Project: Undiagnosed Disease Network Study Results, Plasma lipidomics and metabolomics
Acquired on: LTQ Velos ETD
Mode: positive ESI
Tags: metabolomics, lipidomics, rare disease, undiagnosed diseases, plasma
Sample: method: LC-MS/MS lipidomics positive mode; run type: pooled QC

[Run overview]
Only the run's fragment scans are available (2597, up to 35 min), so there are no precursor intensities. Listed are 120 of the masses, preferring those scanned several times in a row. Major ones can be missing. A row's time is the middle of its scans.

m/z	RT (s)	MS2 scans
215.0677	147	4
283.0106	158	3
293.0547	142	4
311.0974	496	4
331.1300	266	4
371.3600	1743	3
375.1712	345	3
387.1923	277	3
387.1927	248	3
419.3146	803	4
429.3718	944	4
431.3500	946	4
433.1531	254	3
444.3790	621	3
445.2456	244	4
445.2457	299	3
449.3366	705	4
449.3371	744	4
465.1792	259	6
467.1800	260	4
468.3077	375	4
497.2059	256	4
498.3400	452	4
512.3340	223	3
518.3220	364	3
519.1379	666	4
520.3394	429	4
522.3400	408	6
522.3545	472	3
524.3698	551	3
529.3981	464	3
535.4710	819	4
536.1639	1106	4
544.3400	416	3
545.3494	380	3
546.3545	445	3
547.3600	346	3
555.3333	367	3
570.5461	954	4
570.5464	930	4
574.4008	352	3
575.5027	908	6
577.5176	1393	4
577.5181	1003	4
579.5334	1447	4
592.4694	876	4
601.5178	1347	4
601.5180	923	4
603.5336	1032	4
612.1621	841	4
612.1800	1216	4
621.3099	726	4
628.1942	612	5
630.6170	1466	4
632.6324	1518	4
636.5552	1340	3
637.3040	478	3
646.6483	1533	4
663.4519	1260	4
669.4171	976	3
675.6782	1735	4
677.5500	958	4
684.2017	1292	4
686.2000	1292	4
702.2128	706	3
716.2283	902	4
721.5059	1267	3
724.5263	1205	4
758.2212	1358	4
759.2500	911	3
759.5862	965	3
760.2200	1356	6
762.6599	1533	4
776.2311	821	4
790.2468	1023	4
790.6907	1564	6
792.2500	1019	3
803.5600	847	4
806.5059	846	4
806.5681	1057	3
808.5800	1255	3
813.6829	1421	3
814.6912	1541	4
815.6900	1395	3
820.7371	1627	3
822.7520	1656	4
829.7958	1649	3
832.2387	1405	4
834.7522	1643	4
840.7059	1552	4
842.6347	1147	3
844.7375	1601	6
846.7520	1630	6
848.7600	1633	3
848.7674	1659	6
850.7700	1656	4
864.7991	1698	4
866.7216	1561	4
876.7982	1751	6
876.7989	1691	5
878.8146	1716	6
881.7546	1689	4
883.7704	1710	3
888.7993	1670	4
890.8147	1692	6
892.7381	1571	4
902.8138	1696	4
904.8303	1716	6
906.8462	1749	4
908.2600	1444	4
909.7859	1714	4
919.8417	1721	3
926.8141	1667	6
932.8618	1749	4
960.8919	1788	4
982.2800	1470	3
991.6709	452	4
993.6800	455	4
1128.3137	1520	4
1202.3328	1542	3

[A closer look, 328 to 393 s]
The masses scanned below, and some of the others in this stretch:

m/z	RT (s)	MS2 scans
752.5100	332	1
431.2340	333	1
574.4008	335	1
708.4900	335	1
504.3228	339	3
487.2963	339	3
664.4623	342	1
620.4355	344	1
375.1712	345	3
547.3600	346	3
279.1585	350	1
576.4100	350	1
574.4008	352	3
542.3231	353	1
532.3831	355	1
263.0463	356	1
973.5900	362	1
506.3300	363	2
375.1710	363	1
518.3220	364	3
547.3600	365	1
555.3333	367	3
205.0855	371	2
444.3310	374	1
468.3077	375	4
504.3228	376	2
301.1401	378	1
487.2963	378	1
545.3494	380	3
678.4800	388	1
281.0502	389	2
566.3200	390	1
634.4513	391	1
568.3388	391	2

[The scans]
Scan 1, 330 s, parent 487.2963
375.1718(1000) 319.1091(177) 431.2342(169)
Tentatively CC(C)(C)c1cc2c(c(C(C)(C)C)c1)OP(=O)(O)Oc1c(cc(C(C)(C)C)cc1C(C)(C)C)C2 (C29H43O4P, [M+H]+). Class: Organic phosphoric acids and derivatives.
Assigned peaks: 431.2342 C25H36O4P+ loss of C4H8; 375.1718 C21H28O4P+; 319.1091 C17H20O4P+
Possible structures for C29H43O4P [M+H]+ (probability): CC(C)(C)c1cc2c(c(C(C)(C)C)c1)OP(=O)(O)Oc1c(cc(C(C)(C)C)cc1C(C)(C)C)C2 0.54; CC(C)(C)c1ccc2c(C(C)(C)C)c1Cc1c(C(C)(C)C)ccc(c1C(C)(C)C)OP(=O)(O)O2 0.04; COP1(=O)Oc2c(cc(C(C)(C)C)cc2C(C)(C)C)-c2cc(C(C)(C)C)cc(C(C)(C)C)c2O1 0.04; CC(C)(C)c1cc2c(c(C(C)(C)C)c1)Cc1c(cc(C(C)(C)C)cc1C(C)(C)C)OP(=O)(O)O2 0.04; not listed 0.34

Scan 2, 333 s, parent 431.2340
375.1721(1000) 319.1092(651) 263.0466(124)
Neutral losses: C4H8 to 375.1721. Candidate ion formulas, none certain: C25H36O4P+ 0.20. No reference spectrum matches.

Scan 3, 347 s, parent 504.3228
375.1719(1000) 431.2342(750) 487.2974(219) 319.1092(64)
Ion formula probably C29H47NO4P+.
Assigned peaks: 487.2974 C29H44O4P+ loss of NH3; 431.2342 C25H36O4P+ loss of C4H11N; 375.1719 C21H28O4P+; 319.1092 C17H20O4P+
Possible structures for C29H43O4P [M+NH4]+ (probability): CC(C)(C)c1cc2c(c(C(C)(C)C)c1)OP(=O)(O)Oc1c(cc(C(C)(C)C)cc1C(C)(C)C)C2 0.47; not listed 0.53

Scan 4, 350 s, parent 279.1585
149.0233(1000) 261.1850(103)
Ion C16H23O4+, likely [M+H]+ of C16H22O4; structure open. Class: Benzene and substituted derivatives. This scan alone may not settle the call.
Assigned peaks: 149.0233 C8H5O3+
Possible structures for C16H22O4 [M+H]+ (probability): Dibutyl phthalate, CCCCOC(=O)c1ccccc1C(=O)OCCCC 0.27; Octyl hydrogen phthalate, CCCCCCCCOC(=O)c1ccccc1C(=O)O 0.08; Diisobutyl phthalate, CC(C)COC(=O)c1ccccc1C(=O)OCC(C)C 0.07; MEHP, CCCCC(CC)COC(=O)c1ccccc1C(=O)O 0.07; not listed 0.51

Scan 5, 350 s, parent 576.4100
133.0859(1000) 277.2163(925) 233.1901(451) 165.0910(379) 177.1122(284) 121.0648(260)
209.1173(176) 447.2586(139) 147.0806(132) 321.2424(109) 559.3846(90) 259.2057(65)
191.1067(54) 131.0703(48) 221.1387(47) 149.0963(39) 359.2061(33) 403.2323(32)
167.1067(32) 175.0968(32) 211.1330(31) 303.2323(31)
Tentatively Anapoe-X-114, CC(C)(C)CC(C)(C)c1ccc(OCCOCCOCCOCCOCCOCCOCCOCCO)cc1 (C30H54O9, [M+NH4]+). Class: Benzene and substituted derivatives.
Assigned peaks: 559.3846 C30H55O9+ loss of NH3; 447.2586 C22H39O9+; 277.2163 C18H29O2+; 259.2057 C18H27O+; 233.1901 C16H25O+; 221.1387 C10H21O5+; 209.1173 C12H17O3+; 191.1067 C12H15O2+; 177.1122 C8H17O4+; 165.0910 C10H13O2+; 147.0806 C10H11O+; 133.0859 C6H13O3+; 131.0703 C6H11O3+; 121.0648 C8H9O+
Possible structures for C30H54O9 [M+NH4]+ (probability): Anapoe-X-114, CC(C)(C)CC(C)(C)c1ccc(OCCOCCOCCOCCOCCOCCOCCOCCO)cc1 0.61; not listed 0.39

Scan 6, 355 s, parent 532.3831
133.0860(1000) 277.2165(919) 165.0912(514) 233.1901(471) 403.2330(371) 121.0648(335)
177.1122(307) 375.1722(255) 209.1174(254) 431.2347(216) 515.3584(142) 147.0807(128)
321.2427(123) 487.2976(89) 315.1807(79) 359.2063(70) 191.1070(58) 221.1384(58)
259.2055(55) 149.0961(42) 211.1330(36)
[M+NH4]+ of C28H50O8, probably CC(C)(C)CC(C)(C)c1ccc(OCCOCCOCCOCCOCCOCCOCCO)cc1. Class: Benzene and substituted derivatives.
Assigned peaks: 515.3584 C28H51O8+ loss of NH3; 403.2330 C20H35O8+; 359.2063 C18H31O7+; 315.1807 C16H27O6+; 277.2165 C18H29O2+; 259.2055 C18H27O+; 233.1901 C16H25O+; 209.1174 C12H17O3+; 191.1070 C12H15O2+; 165.0912 C10H13O2+; 149.0961 C10H13O+; 147.0807 C10H11O+; 121.0648 C8H9O+
Possible structures for C28H50O8 [M+NH4]+ (probability): CC(C)(C)CC(C)(C)c1ccc(OCCOCCOCCOCCOCCOCCOCCO)cc1 0.73; not listed 0.27

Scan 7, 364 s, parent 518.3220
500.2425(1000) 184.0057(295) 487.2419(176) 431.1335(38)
Composition C26H49NO7P+; not identified further. This scan alone may not settle the call. Much of the strong signal is not assigned to this ion.

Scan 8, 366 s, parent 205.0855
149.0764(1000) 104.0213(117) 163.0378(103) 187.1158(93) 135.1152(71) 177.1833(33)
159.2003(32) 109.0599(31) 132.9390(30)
Ion formula probably C12H13O3+. This scan alone may not settle the call. Much of the strong signal is not assigned to this ion.

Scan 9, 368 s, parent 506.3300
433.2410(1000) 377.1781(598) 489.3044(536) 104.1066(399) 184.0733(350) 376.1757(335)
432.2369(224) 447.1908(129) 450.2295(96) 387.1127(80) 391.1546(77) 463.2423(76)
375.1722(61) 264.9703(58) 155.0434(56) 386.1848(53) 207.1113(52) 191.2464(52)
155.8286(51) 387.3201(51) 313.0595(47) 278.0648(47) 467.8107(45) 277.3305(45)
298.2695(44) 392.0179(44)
Neutral losses: NH3 to 489.3044. By mass alone: 104.1066 C5H14NO+. No formula scored well. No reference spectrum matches.

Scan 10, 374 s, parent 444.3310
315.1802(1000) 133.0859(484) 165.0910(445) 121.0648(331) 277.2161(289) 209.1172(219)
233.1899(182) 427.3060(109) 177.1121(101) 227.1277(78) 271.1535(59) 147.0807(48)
[M+NH4]+ of C24H42O6, probably CC(C)(C)CC(C)(C)c1ccc(OCCOCCOCCOCCOCCO)cc1. Class: Benzene and substituted derivatives.
Assigned peaks: 427.3060 C24H43O6+ loss of NH3; 315.1802 C16H27O6+; 271.1535 C14H23O5+; 233.1899 C16H25O+; 227.1277 C12H19O4+; 209.1172 C12H17O3+; 165.0910 C10H13O2+; 147.0807 C10H11O+; 121.0648 C8H9O+
Possible structures for C24H42O6 [M+NH4]+ (probability): CC(C)(C)CC(C)(C)c1ccc(OCCOCCOCCOCCOCCO)cc1 0.71; CCCCCC(C)(C)c1ccc(OCCOCCOCCOCCOCCO)cc1 0.04; not listed 0.25

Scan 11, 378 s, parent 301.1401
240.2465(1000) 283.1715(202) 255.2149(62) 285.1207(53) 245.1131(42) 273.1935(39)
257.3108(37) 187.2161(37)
Composition C16H22NaO4+; not identified further. This ion alone may not settle the call. Much of the strong signal is not assigned to this ion.

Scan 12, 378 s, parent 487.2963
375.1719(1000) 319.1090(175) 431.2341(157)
Tentatively CC(C)(C)c1cc2c(c(C(C)(C)C)c1)OP(=O)(O)Oc1c(cc(C(C)(C)C)cc1C(C)(C)C)C2 (C29H43O4P, [M+H]+). Class: Organic phosphoric acids and derivatives.
Assigned peaks: 431.2341 C25H36O4P+ loss of C4H8; 375.1719 C21H28O4P+; 319.1090 C17H20O4P+
Possible structures for C29H43O4P [M+H]+ (probability): CC(C)(C)c1cc2c(c(C(C)(C)C)c1)OP(=O)(O)Oc1c(cc(C(C)(C)C)cc1C(C)(C)C)C2 0.53; CC(C)(C)c1ccc2c(C(C)(C)C)c1Cc1c(C(C)(C)C)ccc(c1C(C)(C)C)OP(=O)(O)O2 0.04; COP1(=O)Oc2c(cc(C(C)(C)C)cc2C(C)(C)C)-c2cc(C(C)(C)C)cc(C(C)(C)C)c2O1 0.04; CC(C)(C)c1cc2c(c(C(C)(C)C)c1)Cc1c(cc(C(C)(C)C)cc1C(C)(C)C)OP(=O)(O)O2 0.04; not listed 0.35

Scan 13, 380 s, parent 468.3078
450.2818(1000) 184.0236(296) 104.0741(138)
Ion formula probably C22H47NO7P+. Much of the strong signal is not assigned to this ion.

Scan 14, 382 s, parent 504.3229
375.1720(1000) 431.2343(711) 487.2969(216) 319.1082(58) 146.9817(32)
Ion formula probably C29H47NO4P+.
Assigned peaks: 487.2969 C29H44O4P+ loss of NH3; 431.2343 C25H36O4P+ loss of C4H11N; 375.1720 C21H28O4P+; 319.1082 C17H20O4P+
Possible structures for C29H43O4P [M+NH4]+ (probability): CC(C)(C)c1cc2c(c(C(C)(C)C)c1)OP(=O)(O)Oc1c(cc(C(C)(C)C)cc1C(C)(C)C)C2 0.47; not listed 0.53

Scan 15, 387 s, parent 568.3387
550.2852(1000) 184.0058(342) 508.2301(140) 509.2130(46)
Ion formula probably C30H51NO7P+. This scan alone may not settle the call. Much of the strong signal is not assigned to this ion.

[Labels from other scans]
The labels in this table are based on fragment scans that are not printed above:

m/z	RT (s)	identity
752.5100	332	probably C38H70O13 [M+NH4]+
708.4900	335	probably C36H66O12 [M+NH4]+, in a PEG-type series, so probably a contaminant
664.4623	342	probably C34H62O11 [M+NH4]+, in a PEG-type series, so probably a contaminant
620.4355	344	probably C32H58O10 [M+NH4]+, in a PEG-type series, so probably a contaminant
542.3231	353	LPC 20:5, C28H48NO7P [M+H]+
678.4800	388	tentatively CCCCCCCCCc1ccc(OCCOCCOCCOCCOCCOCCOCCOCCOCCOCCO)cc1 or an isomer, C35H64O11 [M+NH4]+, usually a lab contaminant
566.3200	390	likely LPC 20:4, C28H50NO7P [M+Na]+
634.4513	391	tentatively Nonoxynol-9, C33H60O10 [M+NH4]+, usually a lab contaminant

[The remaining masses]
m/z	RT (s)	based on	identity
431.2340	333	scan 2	unknown
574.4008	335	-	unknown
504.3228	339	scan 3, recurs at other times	tentatively C29H47NO4P+ (perhaps background, or a peak's tail)
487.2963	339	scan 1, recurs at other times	tentatively CC(C)(C)c1cc2c(c(C(C)(C)C)c1)OP(=O)(O)Oc1c(cc(C(C)(C)C)cc1C(C)(C)C)C2, C29H43O4P [M+H]+, usually a lab contaminant (perhaps background, or a peak's tail)
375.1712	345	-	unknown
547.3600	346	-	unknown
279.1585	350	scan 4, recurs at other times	probably C16H22O4 [M+H]+ (perhaps background, or a peak's tail)
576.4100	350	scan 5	tentatively Anapoe-X-114, C30H54O9 [M+NH4]+, usually a lab contaminant
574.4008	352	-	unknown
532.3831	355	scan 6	likely CC(C)(C)CC(C)(C)c1ccc(OCCOCCOCCOCCOCCOCCOCCO)cc1, C28H50O8 [M+NH4]+, usually a lab contaminant
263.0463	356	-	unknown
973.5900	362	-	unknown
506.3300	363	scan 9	unknown
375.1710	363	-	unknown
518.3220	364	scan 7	probably C26H49NO7P+ (the spectrum may be mixed)
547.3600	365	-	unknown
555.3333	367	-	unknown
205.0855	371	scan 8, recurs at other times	tentatively C12H13O3+ (the spectrum may be mixed) (perhaps background, or a peak's tail)
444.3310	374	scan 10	likely CC(C)(C)CC(C)(C)c1ccc(OCCOCCOCCOCCOCCO)cc1, C24H42O6 [M+NH4]+, usually a lab contaminant
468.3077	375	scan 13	tentatively C22H47NO7P+ (the spectrum may be mixed)
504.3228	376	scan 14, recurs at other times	tentatively C29H47NO4P+ (perhaps background, or a peak's tail)
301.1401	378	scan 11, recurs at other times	probably C16H22NaO4+ (the spectrum may be mixed) (perhaps background, or a peak's tail)
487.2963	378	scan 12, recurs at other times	tentatively CC(C)(C)c1cc2c(c(C(C)(C)C)c1)OP(=O)(O)Oc1c(cc(C(C)(C)C)cc1C(C)(C)C)C2, C29H43O4P [M+H]+, usually a lab contaminant (perhaps background, or a peak's tail)
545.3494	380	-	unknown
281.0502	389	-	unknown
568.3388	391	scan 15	tentatively C30H51NO7P+ (the spectrum may be mixed)